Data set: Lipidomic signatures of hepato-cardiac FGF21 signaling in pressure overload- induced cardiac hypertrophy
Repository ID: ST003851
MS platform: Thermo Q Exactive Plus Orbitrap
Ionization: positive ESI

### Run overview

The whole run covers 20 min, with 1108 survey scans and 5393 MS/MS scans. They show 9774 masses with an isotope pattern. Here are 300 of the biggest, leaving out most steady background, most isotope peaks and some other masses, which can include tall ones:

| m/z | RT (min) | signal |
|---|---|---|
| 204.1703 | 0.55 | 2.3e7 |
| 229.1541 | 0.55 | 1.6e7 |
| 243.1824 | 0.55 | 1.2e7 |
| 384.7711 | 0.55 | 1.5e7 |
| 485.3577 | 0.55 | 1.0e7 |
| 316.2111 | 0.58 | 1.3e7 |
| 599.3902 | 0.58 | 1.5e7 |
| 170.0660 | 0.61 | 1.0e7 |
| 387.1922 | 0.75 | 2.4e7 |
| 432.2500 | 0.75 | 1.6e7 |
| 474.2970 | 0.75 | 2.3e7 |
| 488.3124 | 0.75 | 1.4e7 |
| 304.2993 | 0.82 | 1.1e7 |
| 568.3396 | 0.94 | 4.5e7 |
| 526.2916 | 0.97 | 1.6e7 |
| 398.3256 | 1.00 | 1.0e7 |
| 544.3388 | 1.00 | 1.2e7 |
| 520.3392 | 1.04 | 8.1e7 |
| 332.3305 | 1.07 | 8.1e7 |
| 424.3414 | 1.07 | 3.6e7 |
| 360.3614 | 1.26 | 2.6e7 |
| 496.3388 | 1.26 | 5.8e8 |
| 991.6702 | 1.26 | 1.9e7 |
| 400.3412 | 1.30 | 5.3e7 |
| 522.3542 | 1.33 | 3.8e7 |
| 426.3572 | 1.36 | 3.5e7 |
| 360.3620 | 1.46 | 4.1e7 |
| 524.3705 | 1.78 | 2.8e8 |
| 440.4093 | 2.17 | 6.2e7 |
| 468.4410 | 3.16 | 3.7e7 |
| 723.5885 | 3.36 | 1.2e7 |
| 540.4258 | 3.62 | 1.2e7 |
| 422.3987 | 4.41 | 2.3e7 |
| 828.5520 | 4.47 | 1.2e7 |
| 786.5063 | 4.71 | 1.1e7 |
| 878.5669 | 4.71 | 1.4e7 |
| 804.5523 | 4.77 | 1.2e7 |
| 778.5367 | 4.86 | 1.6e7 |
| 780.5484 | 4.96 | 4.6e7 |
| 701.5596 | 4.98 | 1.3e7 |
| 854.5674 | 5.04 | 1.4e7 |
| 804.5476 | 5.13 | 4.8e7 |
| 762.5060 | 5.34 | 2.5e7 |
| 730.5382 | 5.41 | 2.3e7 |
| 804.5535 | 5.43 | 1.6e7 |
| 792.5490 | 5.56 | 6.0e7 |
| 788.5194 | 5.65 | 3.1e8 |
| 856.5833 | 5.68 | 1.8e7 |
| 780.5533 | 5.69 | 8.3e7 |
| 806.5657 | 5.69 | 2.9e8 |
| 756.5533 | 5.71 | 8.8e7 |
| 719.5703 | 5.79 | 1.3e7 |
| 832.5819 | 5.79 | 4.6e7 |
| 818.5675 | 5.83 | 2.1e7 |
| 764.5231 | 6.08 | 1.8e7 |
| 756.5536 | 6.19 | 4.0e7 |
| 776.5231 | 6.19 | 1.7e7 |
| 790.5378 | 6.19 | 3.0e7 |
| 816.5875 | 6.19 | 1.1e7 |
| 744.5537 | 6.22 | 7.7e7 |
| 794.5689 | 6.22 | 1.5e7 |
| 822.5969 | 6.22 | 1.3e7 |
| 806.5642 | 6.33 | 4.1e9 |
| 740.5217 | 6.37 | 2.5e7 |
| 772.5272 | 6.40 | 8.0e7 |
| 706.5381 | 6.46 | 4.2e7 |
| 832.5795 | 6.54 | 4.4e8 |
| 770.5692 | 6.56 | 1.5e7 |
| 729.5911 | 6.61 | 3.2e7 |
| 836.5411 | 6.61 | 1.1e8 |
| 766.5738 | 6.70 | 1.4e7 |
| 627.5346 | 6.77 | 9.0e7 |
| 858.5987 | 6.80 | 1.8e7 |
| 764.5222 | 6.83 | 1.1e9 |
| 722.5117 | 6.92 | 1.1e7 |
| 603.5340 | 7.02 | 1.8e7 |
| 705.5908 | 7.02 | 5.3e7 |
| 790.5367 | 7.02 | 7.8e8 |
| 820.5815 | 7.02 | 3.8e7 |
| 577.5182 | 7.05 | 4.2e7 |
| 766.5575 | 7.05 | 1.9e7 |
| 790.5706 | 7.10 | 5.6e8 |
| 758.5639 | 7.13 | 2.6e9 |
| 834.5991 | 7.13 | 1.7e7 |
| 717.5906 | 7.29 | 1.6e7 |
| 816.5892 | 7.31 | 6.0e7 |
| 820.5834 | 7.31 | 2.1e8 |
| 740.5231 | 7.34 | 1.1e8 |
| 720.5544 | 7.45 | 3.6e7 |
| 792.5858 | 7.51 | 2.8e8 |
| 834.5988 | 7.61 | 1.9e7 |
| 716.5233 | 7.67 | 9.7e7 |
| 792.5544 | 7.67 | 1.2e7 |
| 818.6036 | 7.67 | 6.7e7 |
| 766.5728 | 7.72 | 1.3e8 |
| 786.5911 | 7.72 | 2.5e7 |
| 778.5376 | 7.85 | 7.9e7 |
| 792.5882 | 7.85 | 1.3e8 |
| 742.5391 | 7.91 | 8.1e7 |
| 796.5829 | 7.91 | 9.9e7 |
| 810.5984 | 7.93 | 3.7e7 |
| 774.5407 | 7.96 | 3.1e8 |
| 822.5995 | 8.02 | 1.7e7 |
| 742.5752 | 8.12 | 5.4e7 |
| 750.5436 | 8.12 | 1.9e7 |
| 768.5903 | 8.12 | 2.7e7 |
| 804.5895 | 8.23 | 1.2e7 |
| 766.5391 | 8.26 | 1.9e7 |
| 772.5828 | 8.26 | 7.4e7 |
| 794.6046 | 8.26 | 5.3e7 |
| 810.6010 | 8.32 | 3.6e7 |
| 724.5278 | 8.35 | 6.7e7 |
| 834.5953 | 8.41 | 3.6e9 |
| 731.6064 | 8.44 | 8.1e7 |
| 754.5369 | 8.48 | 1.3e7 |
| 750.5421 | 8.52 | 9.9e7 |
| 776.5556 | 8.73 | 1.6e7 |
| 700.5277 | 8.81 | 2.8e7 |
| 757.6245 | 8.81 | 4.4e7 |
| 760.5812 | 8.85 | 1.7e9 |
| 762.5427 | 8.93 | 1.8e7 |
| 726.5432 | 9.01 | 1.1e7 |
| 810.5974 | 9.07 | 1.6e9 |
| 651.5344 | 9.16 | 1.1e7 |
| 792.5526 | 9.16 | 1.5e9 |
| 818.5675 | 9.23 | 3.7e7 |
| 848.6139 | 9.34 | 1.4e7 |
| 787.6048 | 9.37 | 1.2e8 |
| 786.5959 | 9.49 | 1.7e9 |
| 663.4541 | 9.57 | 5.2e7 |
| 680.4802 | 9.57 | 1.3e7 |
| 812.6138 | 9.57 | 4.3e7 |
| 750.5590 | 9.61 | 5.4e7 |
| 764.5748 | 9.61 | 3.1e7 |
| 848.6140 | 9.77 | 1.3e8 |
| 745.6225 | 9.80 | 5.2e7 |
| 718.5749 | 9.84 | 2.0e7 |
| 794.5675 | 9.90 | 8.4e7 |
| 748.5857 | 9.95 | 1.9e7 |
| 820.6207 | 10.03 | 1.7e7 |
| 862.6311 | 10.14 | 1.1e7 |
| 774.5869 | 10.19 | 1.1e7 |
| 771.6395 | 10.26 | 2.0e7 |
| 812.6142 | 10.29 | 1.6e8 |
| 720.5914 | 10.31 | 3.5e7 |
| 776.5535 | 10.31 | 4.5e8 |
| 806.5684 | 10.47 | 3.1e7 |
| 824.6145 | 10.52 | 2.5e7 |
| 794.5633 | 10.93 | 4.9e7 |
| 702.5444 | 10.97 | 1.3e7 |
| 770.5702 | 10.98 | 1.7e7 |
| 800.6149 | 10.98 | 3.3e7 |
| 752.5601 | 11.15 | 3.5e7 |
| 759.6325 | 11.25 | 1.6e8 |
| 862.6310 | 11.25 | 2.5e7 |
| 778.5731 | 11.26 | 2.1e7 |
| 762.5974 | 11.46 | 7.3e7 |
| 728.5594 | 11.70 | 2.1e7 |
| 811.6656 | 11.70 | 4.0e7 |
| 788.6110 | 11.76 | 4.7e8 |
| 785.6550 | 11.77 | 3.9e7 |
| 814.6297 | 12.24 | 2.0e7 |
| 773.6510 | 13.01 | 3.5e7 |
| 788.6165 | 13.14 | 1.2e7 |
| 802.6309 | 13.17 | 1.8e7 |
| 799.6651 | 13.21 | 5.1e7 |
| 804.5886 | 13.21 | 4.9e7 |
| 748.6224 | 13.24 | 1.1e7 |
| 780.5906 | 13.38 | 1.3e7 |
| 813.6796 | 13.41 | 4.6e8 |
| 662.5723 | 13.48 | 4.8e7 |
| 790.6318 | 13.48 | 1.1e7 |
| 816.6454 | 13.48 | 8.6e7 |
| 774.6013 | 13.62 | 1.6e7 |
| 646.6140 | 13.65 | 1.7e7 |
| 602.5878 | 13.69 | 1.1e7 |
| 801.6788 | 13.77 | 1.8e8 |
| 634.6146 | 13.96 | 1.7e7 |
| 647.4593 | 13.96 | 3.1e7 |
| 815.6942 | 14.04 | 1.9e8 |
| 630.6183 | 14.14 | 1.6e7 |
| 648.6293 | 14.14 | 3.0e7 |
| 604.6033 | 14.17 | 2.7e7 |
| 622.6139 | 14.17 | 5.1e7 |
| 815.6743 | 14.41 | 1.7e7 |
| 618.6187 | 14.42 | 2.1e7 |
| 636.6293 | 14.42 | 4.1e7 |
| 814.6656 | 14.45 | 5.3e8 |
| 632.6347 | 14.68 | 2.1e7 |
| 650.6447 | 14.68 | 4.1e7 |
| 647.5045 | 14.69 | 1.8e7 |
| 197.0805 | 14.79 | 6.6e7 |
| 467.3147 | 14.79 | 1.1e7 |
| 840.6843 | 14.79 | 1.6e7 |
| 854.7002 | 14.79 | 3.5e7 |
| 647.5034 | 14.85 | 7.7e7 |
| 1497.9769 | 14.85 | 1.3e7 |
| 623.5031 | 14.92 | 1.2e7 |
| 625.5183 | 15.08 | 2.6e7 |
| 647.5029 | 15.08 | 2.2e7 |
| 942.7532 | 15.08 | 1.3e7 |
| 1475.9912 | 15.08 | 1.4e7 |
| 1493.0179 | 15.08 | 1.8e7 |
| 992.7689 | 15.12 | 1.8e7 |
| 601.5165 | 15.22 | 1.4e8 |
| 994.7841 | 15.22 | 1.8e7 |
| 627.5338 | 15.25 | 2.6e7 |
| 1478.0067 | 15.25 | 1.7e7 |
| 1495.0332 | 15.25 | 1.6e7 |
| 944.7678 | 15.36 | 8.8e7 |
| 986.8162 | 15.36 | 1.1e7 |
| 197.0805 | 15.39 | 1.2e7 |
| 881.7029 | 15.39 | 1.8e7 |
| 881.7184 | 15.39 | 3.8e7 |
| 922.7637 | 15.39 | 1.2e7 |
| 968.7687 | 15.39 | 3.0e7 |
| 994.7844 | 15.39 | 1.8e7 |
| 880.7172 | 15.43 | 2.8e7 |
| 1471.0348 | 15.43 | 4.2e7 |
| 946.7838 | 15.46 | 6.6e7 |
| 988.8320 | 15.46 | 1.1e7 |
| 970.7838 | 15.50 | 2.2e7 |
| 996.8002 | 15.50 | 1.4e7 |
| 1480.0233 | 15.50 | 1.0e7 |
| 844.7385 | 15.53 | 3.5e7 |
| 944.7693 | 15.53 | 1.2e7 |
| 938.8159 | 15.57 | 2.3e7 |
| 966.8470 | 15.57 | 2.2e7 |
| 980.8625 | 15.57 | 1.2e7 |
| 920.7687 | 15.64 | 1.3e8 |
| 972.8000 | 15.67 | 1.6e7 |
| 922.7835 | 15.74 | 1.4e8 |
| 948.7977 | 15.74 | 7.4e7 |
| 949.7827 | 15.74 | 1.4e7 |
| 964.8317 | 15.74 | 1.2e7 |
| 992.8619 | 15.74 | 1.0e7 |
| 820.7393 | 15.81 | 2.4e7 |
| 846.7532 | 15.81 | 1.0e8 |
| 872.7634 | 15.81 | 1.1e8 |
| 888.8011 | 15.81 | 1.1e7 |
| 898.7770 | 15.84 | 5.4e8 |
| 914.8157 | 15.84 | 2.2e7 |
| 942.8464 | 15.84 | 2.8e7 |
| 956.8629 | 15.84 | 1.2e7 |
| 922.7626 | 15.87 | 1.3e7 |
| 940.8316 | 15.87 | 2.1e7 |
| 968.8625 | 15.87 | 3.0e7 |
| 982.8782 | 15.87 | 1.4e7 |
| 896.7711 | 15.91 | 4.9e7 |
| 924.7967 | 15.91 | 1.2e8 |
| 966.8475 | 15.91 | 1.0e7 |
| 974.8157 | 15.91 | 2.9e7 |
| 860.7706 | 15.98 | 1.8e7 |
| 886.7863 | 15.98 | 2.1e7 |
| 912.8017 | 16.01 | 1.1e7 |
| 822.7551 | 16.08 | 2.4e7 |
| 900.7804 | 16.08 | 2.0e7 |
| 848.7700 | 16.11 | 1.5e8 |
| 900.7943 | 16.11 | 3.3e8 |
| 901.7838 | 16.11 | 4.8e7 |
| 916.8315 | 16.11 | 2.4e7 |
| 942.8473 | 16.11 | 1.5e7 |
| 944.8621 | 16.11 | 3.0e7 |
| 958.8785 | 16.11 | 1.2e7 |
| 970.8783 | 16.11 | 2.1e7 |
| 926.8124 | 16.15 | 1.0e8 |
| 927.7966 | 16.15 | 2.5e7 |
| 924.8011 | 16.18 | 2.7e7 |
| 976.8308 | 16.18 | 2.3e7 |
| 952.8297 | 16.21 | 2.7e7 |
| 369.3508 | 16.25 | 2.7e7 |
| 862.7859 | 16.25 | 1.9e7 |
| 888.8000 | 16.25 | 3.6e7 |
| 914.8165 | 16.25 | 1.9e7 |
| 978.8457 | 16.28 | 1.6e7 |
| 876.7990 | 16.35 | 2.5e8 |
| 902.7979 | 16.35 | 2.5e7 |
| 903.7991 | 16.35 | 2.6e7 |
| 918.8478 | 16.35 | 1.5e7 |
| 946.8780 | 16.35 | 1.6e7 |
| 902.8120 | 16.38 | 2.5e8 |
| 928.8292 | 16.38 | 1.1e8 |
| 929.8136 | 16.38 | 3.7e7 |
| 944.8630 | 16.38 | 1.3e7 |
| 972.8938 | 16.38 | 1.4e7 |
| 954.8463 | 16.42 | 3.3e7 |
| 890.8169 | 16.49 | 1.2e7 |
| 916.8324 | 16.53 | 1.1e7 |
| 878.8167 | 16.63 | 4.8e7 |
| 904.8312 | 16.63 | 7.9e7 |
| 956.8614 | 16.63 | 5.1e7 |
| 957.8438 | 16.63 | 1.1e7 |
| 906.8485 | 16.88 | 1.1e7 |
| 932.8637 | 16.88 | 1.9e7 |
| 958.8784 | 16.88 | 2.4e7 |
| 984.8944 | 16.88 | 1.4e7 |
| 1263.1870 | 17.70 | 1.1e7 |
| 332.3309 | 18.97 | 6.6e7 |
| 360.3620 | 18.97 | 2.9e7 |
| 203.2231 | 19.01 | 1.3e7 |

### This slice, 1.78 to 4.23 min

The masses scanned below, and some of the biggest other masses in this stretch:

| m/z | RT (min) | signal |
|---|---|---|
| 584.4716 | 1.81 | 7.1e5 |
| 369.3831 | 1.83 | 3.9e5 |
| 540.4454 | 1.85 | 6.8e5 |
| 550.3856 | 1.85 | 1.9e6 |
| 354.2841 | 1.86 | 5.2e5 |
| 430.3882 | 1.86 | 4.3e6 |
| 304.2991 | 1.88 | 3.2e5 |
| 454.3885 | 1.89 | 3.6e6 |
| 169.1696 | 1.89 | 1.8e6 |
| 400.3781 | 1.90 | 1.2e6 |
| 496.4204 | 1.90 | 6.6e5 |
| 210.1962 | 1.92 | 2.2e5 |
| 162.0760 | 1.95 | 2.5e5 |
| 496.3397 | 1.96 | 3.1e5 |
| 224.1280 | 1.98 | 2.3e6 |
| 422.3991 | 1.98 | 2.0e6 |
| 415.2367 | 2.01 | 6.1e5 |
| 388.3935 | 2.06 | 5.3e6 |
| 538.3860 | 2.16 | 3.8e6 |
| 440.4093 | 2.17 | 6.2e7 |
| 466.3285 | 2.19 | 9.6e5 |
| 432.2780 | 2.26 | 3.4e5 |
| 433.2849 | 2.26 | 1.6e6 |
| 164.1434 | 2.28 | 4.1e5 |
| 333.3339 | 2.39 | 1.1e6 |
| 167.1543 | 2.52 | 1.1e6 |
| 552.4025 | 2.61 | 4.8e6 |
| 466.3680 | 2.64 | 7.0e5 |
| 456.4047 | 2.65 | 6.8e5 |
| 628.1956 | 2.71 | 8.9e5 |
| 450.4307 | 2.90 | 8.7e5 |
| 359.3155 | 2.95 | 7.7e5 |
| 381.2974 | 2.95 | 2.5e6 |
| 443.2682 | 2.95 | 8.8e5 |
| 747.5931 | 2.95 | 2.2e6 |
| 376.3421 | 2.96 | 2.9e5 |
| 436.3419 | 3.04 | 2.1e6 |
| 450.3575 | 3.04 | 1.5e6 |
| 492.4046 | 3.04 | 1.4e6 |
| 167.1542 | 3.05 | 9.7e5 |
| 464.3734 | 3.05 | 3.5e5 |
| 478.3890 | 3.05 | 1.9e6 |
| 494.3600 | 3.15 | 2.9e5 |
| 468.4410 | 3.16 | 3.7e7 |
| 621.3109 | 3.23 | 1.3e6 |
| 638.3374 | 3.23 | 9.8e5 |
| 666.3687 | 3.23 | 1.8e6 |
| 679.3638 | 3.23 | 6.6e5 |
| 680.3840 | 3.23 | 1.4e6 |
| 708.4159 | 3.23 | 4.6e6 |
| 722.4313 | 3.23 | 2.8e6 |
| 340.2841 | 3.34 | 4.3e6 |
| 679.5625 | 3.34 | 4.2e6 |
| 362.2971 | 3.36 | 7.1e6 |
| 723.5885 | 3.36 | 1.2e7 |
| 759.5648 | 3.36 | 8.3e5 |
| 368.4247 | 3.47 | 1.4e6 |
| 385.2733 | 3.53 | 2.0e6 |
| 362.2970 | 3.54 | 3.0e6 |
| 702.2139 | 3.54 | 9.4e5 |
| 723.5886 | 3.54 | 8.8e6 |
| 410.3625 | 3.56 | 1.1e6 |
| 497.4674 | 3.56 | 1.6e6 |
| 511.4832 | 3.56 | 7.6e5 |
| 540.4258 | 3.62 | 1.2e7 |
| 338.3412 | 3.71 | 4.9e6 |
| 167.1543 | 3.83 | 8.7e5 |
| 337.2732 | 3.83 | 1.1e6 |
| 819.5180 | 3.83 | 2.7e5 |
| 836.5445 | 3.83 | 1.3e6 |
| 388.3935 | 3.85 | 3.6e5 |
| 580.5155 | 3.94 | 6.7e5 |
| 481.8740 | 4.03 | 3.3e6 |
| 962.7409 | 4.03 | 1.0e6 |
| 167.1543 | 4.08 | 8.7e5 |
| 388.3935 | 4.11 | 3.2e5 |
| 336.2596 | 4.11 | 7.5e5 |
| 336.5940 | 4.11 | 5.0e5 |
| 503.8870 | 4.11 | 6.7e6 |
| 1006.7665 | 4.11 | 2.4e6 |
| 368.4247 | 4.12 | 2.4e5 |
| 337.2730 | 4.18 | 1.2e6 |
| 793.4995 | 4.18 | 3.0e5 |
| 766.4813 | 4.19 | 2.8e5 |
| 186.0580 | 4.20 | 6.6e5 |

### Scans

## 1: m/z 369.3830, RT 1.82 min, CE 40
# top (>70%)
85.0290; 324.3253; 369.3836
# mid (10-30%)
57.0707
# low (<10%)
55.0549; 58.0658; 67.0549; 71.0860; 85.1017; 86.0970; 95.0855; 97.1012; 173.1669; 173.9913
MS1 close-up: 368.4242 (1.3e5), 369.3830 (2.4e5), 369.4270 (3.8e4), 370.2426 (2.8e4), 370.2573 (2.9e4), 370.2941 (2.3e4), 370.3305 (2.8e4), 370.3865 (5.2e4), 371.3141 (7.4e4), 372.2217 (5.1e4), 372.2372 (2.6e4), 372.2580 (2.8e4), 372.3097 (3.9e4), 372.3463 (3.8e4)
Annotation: [M+H]+ of C23H48N2O; a weak lead is Stearamidopropyl dimethylamine, CCCCCCCCCCCCCCCCCC(=O)NCCCN(C)C or something close to it.
Peaks: 57.0707 = C4H9+; 58.0658 = C3H8N+; 71.0860 = C5H11+; 85.1017 = C6H13+; 86.0970 = C5H12N+; 95.0855 = C7H11+; 324.3253 = C21H42NO+; 369.3836 = C23H49N2O+ (precursor)

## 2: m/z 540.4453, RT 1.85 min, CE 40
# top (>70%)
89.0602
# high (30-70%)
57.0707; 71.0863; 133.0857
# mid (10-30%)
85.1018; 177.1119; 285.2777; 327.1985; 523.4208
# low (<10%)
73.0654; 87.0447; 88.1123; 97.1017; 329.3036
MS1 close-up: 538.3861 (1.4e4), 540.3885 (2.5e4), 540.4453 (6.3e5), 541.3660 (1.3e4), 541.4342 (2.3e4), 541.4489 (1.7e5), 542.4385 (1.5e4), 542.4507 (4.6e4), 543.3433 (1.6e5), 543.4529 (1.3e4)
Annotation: [M+NH4]+ of C28H58O8; a weak lead is CCCCCCCCCCCCCCOCCOCCOCCOCCOCCOCCOCCO or something close to it. Likely class: Organooxygen compounds.
Peaks: 57.0707 = C4H9+; 71.0863 = C5H11+; 73.0654 = C4H9O+; 85.1018 = C6H13+; 87.0447 = C4H7O2+; 97.1017 = C7H13+; 523.4208 = C28H59O8+

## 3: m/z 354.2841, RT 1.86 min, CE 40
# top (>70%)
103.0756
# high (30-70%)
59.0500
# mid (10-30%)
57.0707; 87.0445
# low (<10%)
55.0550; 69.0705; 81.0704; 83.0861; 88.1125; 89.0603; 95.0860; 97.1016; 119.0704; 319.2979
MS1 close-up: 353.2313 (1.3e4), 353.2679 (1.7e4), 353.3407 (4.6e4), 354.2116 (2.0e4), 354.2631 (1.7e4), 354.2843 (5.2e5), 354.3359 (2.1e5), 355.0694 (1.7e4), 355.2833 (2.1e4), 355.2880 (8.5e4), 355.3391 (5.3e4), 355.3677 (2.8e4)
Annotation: C17H40NO6+; most likely C17H36O6 as [M+NH4]+. No structure assigned. Likely class: Organooxygen compounds.
Possible structures for C17H36O6 [M+NH4]+ (probability): CCCCOCCOCCOCOCCOCCOCCCC: 28%; not listed: 72%
Peaks: 55.0550 = C4H7+; 57.0707 = C4H9+; 59.0500 = C3H7O+; 69.0705 = C5H9+; 81.0704 = C6H9+; 83.0861 = C6H11+; 87.0445 = C4H7O2+; 95.0860 = C7H11+; 97.1016 = C7H13+; 103.0756 = C5H11O2+; 119.0704 = C5H11O3+

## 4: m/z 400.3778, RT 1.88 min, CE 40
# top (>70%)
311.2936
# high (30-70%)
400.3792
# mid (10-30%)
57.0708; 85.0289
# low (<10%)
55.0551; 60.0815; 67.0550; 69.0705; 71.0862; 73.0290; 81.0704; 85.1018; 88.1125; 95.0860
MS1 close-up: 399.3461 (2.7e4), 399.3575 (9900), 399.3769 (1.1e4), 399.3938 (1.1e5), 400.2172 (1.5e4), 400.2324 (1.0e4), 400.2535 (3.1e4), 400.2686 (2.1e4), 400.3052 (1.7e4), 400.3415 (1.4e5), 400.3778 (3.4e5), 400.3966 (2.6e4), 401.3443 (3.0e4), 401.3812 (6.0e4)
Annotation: C24H50NO3+; most likely C24H50NO3 as [M]+. No structure assigned.
Possible structures for C24H50NO3 [M]+ (probability): 2-hydroxyethyl-dimethyl-(2-octadecanoyloxyethyl)azanium, CCCCCCCCCCCCCCCCCC(=O)OCC[N+](C)(C)CCO: 49%; not listed: 51%
Peaks: 57.0708 = C4H9+; 71.0862 = C5H11+; 85.0289 = C4H5O2+; 88.1125 = C5H14N+; 311.2936 = C20H39O2+; 400.3792 = C24H50NO3+ (precursor)

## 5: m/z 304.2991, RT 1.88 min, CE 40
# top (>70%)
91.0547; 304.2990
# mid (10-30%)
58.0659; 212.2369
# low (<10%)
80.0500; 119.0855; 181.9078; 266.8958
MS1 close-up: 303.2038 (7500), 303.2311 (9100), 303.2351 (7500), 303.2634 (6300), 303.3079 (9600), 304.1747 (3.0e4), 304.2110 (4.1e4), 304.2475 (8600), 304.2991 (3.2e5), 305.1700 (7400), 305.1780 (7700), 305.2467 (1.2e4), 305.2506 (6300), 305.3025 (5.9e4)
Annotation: Benzododecinium, CCCCCCCCCCCC[N+](C)(C)Cc1ccccc1 or a close isomer (C21H38N, [M]+). Likely class: Benzene and substituted derivatives.
Peaks: 58.0659 = C3H8N+; 91.0547 = C7H7+; 119.0855 = C9H11+; 212.2369 = C14H30N+; 304.2990 = C21H38N+ (precursor)

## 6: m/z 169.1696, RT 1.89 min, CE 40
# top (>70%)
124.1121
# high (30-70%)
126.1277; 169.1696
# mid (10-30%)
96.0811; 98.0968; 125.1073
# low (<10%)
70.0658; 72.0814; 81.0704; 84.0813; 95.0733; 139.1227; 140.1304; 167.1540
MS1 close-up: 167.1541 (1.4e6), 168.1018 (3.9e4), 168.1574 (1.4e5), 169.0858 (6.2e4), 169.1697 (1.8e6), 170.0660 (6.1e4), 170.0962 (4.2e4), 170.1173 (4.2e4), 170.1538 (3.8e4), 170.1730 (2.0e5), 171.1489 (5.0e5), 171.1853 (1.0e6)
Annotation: C10H21N2+; most likely C10H20N2 as [M+H]+. No structure assigned.
Peaks: 72.0814 = C4H10N+; 84.0813 = C5H10N+; 96.0811 = C6H10N+; 98.0968 = C6H12N+; 124.1121 = C8H14N+; 125.1073 = C7H13N2+; 126.1277 = C8H16N+; 139.1227 = C8H15N2+; 169.1696 = C10H21N2+ (precursor)

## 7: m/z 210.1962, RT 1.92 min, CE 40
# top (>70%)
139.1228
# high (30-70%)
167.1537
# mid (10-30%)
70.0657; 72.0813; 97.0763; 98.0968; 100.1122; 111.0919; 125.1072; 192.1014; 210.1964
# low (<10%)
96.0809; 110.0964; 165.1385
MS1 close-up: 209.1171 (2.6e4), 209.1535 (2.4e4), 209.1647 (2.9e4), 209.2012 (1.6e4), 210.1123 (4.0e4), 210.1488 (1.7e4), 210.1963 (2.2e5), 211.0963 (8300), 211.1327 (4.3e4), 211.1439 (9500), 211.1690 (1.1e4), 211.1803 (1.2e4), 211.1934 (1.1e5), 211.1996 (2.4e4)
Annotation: The ion is C12H24N3+.
Peaks: 70.0657 = C4H8N+; 72.0813 = C4H10N+; 96.0809 = C6H10N+; 97.0763 = C5H9N2+; 98.0968 = C6H12N+; 100.1122 = C6H14N+; 110.0964 = C7H12N+; 111.0919 = C6H11N2+; 125.1072 = C7H13N2+; 139.1228 = C8H15N2+; 165.1385 = C10H17N2+; 167.1537 = C10H19N2+; 210.1964 = C12H24N3+ (precursor)

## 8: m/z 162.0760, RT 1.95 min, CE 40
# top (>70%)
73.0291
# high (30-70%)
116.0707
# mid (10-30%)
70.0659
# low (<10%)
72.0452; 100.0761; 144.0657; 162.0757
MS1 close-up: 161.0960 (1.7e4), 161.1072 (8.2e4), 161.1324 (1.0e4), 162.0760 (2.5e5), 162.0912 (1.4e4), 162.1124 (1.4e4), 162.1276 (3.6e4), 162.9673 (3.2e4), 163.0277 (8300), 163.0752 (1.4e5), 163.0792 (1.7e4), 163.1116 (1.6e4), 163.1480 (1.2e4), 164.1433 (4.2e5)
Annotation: The ion is C6H12NO4+.
Peaks: 70.0659 = C4H8N+; 73.0291 = C3H5O2+; 116.0707 = C5H10NO2+; 162.0757 = C6H12NO4+ (precursor)

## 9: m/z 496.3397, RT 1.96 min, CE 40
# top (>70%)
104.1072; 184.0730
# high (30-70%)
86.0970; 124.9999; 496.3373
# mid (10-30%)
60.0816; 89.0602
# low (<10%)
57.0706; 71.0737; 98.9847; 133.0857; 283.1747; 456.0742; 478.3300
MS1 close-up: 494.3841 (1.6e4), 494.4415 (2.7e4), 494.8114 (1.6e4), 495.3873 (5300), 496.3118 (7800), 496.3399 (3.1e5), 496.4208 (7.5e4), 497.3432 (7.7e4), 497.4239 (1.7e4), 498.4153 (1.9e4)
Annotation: [M+H]+ of LPC 16:0, C24H50NO7P (rule-based lipid annotation).
Peaks: 57.0706 = C4H9+; 60.0816 = C3H10N+; 86.0970 = C5H12N+; 98.9847 = H4O4P+; 104.1072 = C5H14NO+; 124.9999 = C2H6O4P+; 478.3300 = C24H49NO6P+; 496.3373 = C24H51NO7P+ (precursor)

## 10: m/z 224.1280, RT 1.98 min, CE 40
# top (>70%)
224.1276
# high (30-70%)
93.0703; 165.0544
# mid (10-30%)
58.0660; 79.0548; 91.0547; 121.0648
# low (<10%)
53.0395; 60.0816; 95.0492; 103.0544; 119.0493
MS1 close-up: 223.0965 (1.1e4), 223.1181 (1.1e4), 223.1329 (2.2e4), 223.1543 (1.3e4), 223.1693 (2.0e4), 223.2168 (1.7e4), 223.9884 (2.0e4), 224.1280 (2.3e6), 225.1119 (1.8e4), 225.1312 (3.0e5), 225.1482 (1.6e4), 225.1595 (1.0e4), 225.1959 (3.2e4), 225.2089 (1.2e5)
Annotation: The ion is C12H18NO3+.
Possible structures for C12H18NO3 [M]+ (probability): tyrosine betaine, C[N+](C)(C)C(Cc1ccc(O)cc1)C(=O)O: 10%; C[N+](C)(C)CC(OC(=O)O)c1ccccc1 (in silico): 5%; not listed: 85%
Peaks: 53.0395 = C4H5+; 58.0660 = C3H8N+; 60.0816 = C3H10N+; 79.0548 = C6H7+; 91.0547 = C7H7+; 93.0703 = C7H9+; 103.0544 = C8H7+; 119.0493 = C8H7O+; 121.0648 = C8H9O+; 165.0544 = C9H9O3+; 224.1276 = C12H18NO3+ (precursor)

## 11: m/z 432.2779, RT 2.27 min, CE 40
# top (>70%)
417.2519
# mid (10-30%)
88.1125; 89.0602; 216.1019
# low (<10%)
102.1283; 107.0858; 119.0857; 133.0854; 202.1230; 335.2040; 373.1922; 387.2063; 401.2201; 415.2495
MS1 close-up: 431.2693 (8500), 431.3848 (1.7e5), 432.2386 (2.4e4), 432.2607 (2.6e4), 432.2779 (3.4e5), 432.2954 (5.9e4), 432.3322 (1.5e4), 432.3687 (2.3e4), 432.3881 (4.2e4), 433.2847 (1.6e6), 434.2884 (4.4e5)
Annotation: Fragments with one fitting formula: 119.0857 C9H11+, 102.1283 C6H16N+, 89.0602 C4H9O2+, 88.1125 C5H14N+. No confident formula. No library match.

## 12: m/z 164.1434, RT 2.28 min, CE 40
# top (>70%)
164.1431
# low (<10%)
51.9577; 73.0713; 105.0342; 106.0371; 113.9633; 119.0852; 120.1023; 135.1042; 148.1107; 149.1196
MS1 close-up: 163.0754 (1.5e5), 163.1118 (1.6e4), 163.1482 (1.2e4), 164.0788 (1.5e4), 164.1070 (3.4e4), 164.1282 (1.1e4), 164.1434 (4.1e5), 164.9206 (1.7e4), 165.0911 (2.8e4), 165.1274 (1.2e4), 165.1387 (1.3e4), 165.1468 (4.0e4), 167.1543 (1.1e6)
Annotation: Best ion formula, uncertain: C11H18N+. This ion alone may not settle the call.
Peaks: 119.0852 = C9H11+; 135.1042 = C9H13N+•; 149.1196 = C10H15N+•; 164.1431 = C11H18N+ (precursor)

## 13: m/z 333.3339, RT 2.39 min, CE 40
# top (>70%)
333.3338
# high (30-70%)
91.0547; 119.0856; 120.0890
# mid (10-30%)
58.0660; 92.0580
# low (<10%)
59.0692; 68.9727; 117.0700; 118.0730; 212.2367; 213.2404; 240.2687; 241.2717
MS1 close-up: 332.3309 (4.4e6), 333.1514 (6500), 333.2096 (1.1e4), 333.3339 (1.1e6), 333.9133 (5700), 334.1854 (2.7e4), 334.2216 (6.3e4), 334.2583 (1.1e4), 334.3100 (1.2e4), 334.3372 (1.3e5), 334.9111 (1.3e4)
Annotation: Best ion formula, uncertain: C23H42N+. The selected precursor is its M+1 isotope peak.

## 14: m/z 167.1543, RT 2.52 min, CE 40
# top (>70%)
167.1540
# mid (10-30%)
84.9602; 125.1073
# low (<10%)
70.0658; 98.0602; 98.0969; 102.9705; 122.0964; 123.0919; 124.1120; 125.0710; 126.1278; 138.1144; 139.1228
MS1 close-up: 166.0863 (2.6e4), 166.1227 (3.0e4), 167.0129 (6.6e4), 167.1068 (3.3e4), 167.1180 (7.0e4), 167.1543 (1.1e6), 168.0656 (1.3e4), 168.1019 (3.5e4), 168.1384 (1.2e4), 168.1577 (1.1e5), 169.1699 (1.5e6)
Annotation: The ion is C10H19N2+.
Peaks: 70.0658 = C4H8N+; 98.0969 = C6H12N+; 122.0964 = C8H12N+; 123.0919 = C7H11N2+; 124.1120 = C8H14N+; 125.1073 = C7H13N2+; 126.1278 = C8H16N+; 139.1228 = C8H15N2+; 167.1540 = C10H19N2+ (precursor)

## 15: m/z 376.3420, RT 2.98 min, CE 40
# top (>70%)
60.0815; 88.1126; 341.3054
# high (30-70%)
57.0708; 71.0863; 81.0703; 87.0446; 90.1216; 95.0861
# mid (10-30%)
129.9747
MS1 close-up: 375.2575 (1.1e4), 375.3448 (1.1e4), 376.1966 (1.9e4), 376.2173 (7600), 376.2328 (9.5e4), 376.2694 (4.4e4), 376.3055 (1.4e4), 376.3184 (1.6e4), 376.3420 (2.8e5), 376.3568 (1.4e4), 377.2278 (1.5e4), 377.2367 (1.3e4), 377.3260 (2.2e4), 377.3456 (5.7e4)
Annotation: Best ion formula, uncertain: C21H46NO4+.
Peaks: 57.0708 = C4H9+; 71.0863 = C5H11+; 81.0703 = C6H9+; 87.0446 = C4H7O2+; 95.0861 = C7H11+; 341.3054 = C21H41O3+

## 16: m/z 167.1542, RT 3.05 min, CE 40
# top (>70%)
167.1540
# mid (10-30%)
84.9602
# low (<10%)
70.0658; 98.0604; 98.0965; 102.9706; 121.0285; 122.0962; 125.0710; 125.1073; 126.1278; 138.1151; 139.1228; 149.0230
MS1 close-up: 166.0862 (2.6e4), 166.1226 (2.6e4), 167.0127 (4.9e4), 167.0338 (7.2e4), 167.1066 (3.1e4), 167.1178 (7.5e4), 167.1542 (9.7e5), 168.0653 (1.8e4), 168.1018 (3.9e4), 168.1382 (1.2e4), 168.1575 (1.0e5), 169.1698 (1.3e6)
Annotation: Best ion formula, uncertain: C10H19N2+.

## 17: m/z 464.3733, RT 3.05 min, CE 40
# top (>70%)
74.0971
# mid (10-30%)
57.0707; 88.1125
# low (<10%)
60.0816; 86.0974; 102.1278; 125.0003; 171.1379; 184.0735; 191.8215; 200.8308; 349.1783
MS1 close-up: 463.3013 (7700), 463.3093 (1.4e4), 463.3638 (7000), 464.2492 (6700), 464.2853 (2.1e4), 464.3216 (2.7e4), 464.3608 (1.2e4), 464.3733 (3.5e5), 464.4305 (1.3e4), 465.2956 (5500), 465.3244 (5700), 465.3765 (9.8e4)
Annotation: Best ion formula, uncertain: C28H50NO4+.
Peaks: 57.0707 = C4H9+; 60.0816 = C3H10N+; 74.0971 = C4H12N+; 86.0974 = C5H12N+; 88.1125 = C5H14N+; 102.1278 = C6H16N+; 171.1379 = C10H19O2+

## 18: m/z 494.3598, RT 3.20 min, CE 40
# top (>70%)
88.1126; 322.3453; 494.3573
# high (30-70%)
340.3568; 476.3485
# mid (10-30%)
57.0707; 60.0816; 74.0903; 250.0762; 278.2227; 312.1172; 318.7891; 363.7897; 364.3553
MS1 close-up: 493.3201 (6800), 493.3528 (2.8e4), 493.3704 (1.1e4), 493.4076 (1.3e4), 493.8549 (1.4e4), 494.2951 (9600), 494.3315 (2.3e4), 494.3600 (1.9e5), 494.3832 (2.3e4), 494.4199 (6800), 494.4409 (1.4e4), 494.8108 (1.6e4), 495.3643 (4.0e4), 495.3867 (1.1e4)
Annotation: Fragments with one fitting formula: 88.1126 C5H14N+, 60.0816 C3H10N+, 57.0707 C4H9+. No confident formula. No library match.

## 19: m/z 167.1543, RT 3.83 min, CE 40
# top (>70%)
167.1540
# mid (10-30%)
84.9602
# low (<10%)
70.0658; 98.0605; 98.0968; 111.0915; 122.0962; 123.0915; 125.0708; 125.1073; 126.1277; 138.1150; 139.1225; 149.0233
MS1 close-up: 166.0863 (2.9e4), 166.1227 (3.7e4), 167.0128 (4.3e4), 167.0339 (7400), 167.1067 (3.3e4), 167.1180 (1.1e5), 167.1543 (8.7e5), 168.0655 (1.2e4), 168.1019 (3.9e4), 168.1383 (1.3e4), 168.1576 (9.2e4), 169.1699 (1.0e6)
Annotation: The ion is C10H19N2+.
Peaks: 70.0658 = C4H8N+; 98.0968 = C6H12N+; 111.0915 = C6H11N2+; 122.0962 = C8H12N+; 123.0915 = C7H11N2+; 125.1073 = C7H13N2+; 126.1277 = C8H16N+; 139.1225 = C8H15N2+; 167.1540 = C10H19N2+ (precursor)

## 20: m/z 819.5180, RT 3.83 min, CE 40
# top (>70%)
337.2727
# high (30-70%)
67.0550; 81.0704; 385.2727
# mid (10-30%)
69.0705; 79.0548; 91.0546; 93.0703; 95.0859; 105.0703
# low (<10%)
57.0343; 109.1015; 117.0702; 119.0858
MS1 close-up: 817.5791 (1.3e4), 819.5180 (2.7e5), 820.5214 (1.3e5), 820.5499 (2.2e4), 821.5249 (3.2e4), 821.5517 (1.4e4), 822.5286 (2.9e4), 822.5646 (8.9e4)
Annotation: Best ion formula, uncertain: C46H76O10P+.
Peaks: 57.0343 = C3H5O+; 67.0550 = C5H7+; 69.0705 = C5H9+; 79.0548 = C6H7+; 81.0704 = C6H9+; 91.0546 = C7H7+; 93.0703 = C7H9+; 95.0859 = C7H11+; 105.0703 = C8H9+; 109.1015 = C8H13+; 117.0702 = C9H9+; 119.0858 = C9H11+; 337.2727 = C21H37O3+

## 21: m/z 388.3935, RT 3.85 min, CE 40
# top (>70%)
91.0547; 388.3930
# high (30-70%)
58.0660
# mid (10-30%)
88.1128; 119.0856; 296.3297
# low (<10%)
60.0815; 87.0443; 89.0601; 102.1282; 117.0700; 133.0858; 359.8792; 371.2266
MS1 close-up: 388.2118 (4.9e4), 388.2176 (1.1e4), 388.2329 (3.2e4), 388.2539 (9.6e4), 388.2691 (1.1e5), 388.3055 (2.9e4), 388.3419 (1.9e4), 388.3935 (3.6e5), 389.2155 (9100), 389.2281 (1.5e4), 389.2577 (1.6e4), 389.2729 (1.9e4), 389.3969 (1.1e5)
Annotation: [M]+ of C27H50N; probably N-Benzyldimethylstearyl ammonium, CCCCCCCCCCCCCCCCCC[N+](C)(C)Cc1ccccc1 or a near isomer. Likely class: Benzene and substituted derivatives. The spectrum may be mixed.
Peaks: 58.0660 = C3H8N+; 60.0815 = C3H10N+; 88.1128 = C5H14N+; 91.0547 = C7H7+; 102.1282 = C6H16N+; 117.0700 = C9H9+; 119.0856 = C9H11+; 388.3930 = C27H50N+ (precursor)

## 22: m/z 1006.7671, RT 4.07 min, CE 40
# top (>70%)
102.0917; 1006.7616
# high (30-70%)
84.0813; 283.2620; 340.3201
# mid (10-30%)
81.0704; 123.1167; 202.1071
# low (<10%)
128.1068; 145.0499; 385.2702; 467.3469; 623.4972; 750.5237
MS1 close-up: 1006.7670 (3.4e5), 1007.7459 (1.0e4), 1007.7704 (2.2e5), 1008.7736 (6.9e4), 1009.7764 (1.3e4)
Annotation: Fragments with one fitting formula: 123.1167 C9H15+, 84.0813 C5H10N+, 81.0704 C6H9+. No confident formula. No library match.

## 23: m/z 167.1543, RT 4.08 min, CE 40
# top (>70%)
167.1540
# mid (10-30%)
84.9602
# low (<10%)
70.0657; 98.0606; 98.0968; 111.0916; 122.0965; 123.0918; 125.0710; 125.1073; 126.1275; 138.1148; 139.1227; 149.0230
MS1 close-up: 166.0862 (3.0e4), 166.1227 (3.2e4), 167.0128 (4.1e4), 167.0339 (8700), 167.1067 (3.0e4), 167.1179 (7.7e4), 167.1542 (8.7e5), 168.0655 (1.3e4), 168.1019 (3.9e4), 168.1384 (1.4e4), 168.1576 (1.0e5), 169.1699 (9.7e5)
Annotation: The ion is C10H19N2+.
Peaks: 70.0657 = C4H8N+; 98.0968 = C6H12N+; 111.0916 = C6H11N2+; 122.0965 = C8H12N+; 123.0918 = C7H11N2+; 125.1073 = C7H13N2+; 126.1275 = C8H16N+; 139.1227 = C8H15N2+; 167.1540 = C10H19N2+ (precursor)

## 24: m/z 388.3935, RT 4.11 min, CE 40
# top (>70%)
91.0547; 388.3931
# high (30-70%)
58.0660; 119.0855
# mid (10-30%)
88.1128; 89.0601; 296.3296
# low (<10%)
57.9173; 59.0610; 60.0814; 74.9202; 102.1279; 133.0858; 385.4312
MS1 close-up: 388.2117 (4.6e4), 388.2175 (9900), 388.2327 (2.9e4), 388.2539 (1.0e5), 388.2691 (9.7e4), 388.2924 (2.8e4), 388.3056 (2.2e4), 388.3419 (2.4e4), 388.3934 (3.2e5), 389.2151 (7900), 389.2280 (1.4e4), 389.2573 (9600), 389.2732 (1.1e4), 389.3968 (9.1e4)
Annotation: [M]+ of C27H50N; probably N-Benzyldimethylstearyl ammonium, CCCCCCCCCCCCCCCCCC[N+](C)(C)Cc1ccccc1 or a near isomer. Likely class: Benzene and substituted derivatives. The spectrum may be mixed.
Peaks: 58.0660 = C3H8N+; 60.0814 = C3H10N+; 88.1128 = C5H14N+; 91.0547 = C7H7+; 102.1279 = C6H16N+; 119.0855 = C9H11+; 388.3931 = C27H50N+ (precursor)

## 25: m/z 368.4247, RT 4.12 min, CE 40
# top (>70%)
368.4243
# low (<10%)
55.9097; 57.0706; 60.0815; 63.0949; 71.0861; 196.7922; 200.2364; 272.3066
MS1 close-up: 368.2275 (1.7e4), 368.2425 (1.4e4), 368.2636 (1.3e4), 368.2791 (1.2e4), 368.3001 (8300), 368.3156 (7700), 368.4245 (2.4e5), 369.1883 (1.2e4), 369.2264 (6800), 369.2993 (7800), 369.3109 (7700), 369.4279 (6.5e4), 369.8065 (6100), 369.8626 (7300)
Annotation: The ion is C25H54N+. Likely class: Organonitrogen compounds. A better scan would help confirm this.
Peaks: 57.0706 = C4H9+; 60.0815 = C3H10N+; 71.0861 = C5H11+; 368.4243 = C25H54N+ (precursor)

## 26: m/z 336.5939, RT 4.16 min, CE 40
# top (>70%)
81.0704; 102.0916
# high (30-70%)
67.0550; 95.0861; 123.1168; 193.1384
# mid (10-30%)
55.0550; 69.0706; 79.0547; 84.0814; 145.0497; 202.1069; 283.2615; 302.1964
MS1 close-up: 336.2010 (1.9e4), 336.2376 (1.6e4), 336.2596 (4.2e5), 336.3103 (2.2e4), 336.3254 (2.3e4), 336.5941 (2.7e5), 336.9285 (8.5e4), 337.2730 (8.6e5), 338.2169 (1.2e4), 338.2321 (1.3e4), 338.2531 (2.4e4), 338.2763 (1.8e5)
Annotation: Fragments with one fitting formula: 123.1168 C9H15+, 95.0861 C7H11+, 84.0814 C5H10N+, 81.0704 C6H9+, 79.0547 C6H7+, 69.0706 C5H9+, 67.0550 C5H7+, 55.0550 C4H7+. No confident formula. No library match. The spectrum may be mixed.

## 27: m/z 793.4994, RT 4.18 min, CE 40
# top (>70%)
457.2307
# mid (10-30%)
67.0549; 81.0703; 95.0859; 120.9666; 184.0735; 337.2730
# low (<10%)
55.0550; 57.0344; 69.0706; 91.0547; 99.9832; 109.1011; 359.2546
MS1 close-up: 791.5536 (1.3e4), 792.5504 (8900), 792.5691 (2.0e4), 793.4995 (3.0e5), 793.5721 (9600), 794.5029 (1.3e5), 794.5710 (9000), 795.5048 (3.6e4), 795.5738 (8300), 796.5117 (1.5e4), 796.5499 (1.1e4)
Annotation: The ion is C42H75NaO10P+. This ion alone may not settle the call.

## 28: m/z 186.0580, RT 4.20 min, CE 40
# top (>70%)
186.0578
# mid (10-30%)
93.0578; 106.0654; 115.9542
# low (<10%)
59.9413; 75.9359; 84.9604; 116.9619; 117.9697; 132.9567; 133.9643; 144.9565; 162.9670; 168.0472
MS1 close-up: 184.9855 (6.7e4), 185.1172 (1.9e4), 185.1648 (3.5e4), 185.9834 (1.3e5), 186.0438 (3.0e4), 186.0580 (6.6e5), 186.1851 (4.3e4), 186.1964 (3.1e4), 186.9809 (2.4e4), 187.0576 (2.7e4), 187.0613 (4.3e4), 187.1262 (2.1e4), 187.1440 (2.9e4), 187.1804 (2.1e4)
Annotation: Best ion formula, uncertain: C8H12NO2S+. The call may need more than this one scan.
Peaks: 93.0578 = C6H7N+•; 106.0654 = C7H8N+; 168.0472 = C8H10NOS+; 186.0578 = C8H12NO2S+ (precursor)

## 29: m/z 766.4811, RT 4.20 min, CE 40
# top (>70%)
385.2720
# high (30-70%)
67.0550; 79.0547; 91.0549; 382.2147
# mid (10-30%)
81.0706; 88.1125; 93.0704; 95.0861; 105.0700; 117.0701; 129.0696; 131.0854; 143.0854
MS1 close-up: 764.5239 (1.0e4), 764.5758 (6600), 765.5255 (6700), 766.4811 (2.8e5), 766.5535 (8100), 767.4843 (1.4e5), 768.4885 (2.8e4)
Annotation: Fragments with one fitting formula: 143.0854 C11H11+, 131.0854 C10H11+, 129.0696 C10H9+, 117.0701 C9H9+, 105.0700 C8H9+, 95.0861 C7H11+, 93.0704 C7H9+, 91.0549 C7H7+, 88.1125 C5H14N+, 81.0706 C6H9+, 79.0547 C6H7+, 67.0550 C5H7+. No confident formula. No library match.

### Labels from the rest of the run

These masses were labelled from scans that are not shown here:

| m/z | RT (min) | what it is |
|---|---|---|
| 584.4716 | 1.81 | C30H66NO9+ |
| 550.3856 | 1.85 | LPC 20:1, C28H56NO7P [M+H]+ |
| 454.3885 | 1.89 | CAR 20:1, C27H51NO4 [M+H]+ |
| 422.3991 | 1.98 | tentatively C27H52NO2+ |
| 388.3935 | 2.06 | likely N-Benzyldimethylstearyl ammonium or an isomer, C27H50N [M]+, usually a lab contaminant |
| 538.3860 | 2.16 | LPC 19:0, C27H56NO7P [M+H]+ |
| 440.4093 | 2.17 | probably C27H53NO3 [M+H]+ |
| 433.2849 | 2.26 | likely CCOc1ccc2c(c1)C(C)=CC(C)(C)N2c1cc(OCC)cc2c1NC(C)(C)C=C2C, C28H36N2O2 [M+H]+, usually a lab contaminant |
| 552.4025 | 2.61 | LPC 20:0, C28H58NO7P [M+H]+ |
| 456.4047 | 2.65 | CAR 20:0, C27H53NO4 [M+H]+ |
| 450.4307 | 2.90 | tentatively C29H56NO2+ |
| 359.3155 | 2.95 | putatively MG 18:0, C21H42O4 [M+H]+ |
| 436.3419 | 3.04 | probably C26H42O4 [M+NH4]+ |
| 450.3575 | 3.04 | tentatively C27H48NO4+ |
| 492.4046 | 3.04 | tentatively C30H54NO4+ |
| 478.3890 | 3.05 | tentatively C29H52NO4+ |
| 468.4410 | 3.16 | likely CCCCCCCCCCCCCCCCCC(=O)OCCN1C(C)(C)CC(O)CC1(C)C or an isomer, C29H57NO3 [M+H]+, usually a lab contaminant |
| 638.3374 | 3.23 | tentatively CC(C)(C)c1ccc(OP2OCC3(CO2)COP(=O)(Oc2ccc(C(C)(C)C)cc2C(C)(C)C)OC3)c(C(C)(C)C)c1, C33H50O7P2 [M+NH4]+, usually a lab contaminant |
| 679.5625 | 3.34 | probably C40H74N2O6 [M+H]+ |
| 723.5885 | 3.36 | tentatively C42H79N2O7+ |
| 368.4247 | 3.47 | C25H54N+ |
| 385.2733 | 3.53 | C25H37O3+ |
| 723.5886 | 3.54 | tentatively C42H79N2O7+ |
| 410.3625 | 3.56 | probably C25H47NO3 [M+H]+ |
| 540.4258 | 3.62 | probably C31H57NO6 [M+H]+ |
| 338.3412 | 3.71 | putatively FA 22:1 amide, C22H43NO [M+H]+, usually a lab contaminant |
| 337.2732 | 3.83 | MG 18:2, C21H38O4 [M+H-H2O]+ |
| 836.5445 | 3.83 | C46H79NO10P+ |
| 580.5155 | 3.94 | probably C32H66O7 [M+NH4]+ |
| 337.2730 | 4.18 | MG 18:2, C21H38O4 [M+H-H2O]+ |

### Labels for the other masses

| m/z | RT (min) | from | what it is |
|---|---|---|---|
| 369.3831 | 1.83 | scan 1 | tentatively Stearamidopropyl dimethylamine or an isomer, C23H48N2O [M+H]+, usually a lab contaminant |
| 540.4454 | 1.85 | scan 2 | tentatively CCCCCCCCCCCCCCOCCOCCOCCOCCOCCOCCOCCO or an isomer, C28H58O8 [M+NH4]+, usually a lab contaminant |
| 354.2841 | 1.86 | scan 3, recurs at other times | probably C17H36O6 [M+NH4]+ (perhaps background, or a peak's tail) |
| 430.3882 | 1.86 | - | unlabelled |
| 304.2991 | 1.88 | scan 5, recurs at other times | Benzododecinium or an isomer, C21H38N [M]+, usually a lab contaminant (perhaps background, or a peak's tail) |
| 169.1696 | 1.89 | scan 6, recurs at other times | probably C10H20N2 [M+H]+ (perhaps background, or a peak's tail) |
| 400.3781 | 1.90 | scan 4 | probably C24H50NO3 [M]+ |
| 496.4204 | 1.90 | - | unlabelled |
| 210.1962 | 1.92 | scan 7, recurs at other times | C12H24N3+ (perhaps background, or a peak's tail) |
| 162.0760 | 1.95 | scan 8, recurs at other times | C6H12NO4+ (perhaps background, or a peak's tail) |
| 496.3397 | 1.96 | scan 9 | LPC 16:0, C24H50NO7P [M+H]+ |
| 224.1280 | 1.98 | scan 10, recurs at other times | C12H18NO3+ (perhaps background, or a peak's tail) |
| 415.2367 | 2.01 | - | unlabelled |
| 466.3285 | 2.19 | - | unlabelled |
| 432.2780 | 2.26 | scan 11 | unlabelled |
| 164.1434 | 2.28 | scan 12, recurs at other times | tentatively C11H18N+ (perhaps background, or a peak's tail) |
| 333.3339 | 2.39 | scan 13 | perhaps an isotope peak of C23H42N+ |
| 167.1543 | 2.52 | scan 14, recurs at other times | C10H19N2+ (perhaps background, or a peak's tail) |
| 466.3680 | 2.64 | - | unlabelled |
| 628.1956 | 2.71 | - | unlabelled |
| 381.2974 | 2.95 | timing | probably [M+Na]+ of the molecule that gives 359.3155 (putatively MG 18:0) |
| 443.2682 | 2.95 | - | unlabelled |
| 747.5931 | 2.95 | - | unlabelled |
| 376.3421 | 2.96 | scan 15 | tentatively C21H46NO4+ |
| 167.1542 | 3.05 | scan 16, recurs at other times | tentatively C10H19N2+ (perhaps background, or a peak's tail) |
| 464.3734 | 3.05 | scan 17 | tentatively C28H50NO4+ |
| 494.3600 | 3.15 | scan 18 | unlabelled |
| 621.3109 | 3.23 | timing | probably [M+H]+ of the molecule that gives 638.3374 (C33H50O7P2), usually a lab contaminant |
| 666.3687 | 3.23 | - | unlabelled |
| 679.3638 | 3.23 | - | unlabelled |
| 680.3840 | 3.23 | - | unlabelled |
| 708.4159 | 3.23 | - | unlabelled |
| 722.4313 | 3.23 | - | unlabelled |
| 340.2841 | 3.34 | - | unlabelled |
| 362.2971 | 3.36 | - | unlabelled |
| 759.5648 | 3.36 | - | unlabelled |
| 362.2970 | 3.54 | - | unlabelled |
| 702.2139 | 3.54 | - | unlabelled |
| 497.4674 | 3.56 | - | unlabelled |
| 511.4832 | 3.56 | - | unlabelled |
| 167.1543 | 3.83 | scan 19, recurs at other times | C10H19N2+ (perhaps background, or a peak's tail) |
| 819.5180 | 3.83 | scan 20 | tentatively C46H76O10P+ |
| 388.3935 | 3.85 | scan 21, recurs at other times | likely N-Benzyldimethylstearyl ammonium or an isomer, C27H50N [M]+ (the spectrum may be mixed), usually a lab contaminant (perhaps background, or a peak's tail) |
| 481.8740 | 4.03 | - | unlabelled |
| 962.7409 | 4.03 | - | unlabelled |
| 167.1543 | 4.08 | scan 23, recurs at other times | C10H19N2+ (perhaps background, or a peak's tail) |
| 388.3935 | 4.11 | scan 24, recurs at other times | likely N-Benzyldimethylstearyl ammonium or an isomer, C27H50N [M]+ (the spectrum may be mixed), usually a lab contaminant (perhaps background, or a peak's tail) |
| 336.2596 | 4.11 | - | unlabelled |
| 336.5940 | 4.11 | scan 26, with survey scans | probably an isotope peak of 336.2596 |
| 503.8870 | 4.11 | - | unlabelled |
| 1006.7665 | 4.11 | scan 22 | unlabelled |
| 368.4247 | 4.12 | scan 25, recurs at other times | probably C25H54N+ (perhaps background, or a peak's tail) |
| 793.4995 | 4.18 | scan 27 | probably C42H75NaO10P+ |
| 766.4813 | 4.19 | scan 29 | unlabelled |
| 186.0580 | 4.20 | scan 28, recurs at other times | tentatively C8H12NO2S+ (perhaps background, or a peak's tail) |

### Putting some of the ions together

- At 2.95 min, 2 masses probably come from one molecule, putatively MG 18:0 (C21H42O4): 359.3155 [M+H]+ and 381.2974 [M+Na]+.
- At 3.23 min, 2 masses probably come from one molecule, tentatively CC(C)(C)c1ccc(OP2OCC3(CO2)COP(=O)(Oc2ccc(C(C)(C)C)cc2C(C)(C)C)OC3)c(C(C)(C)C)c1 (C33H50O7P2), usually a lab contaminant: 638.3374 [M+NH4]+ and 621.3109 [M+H]+.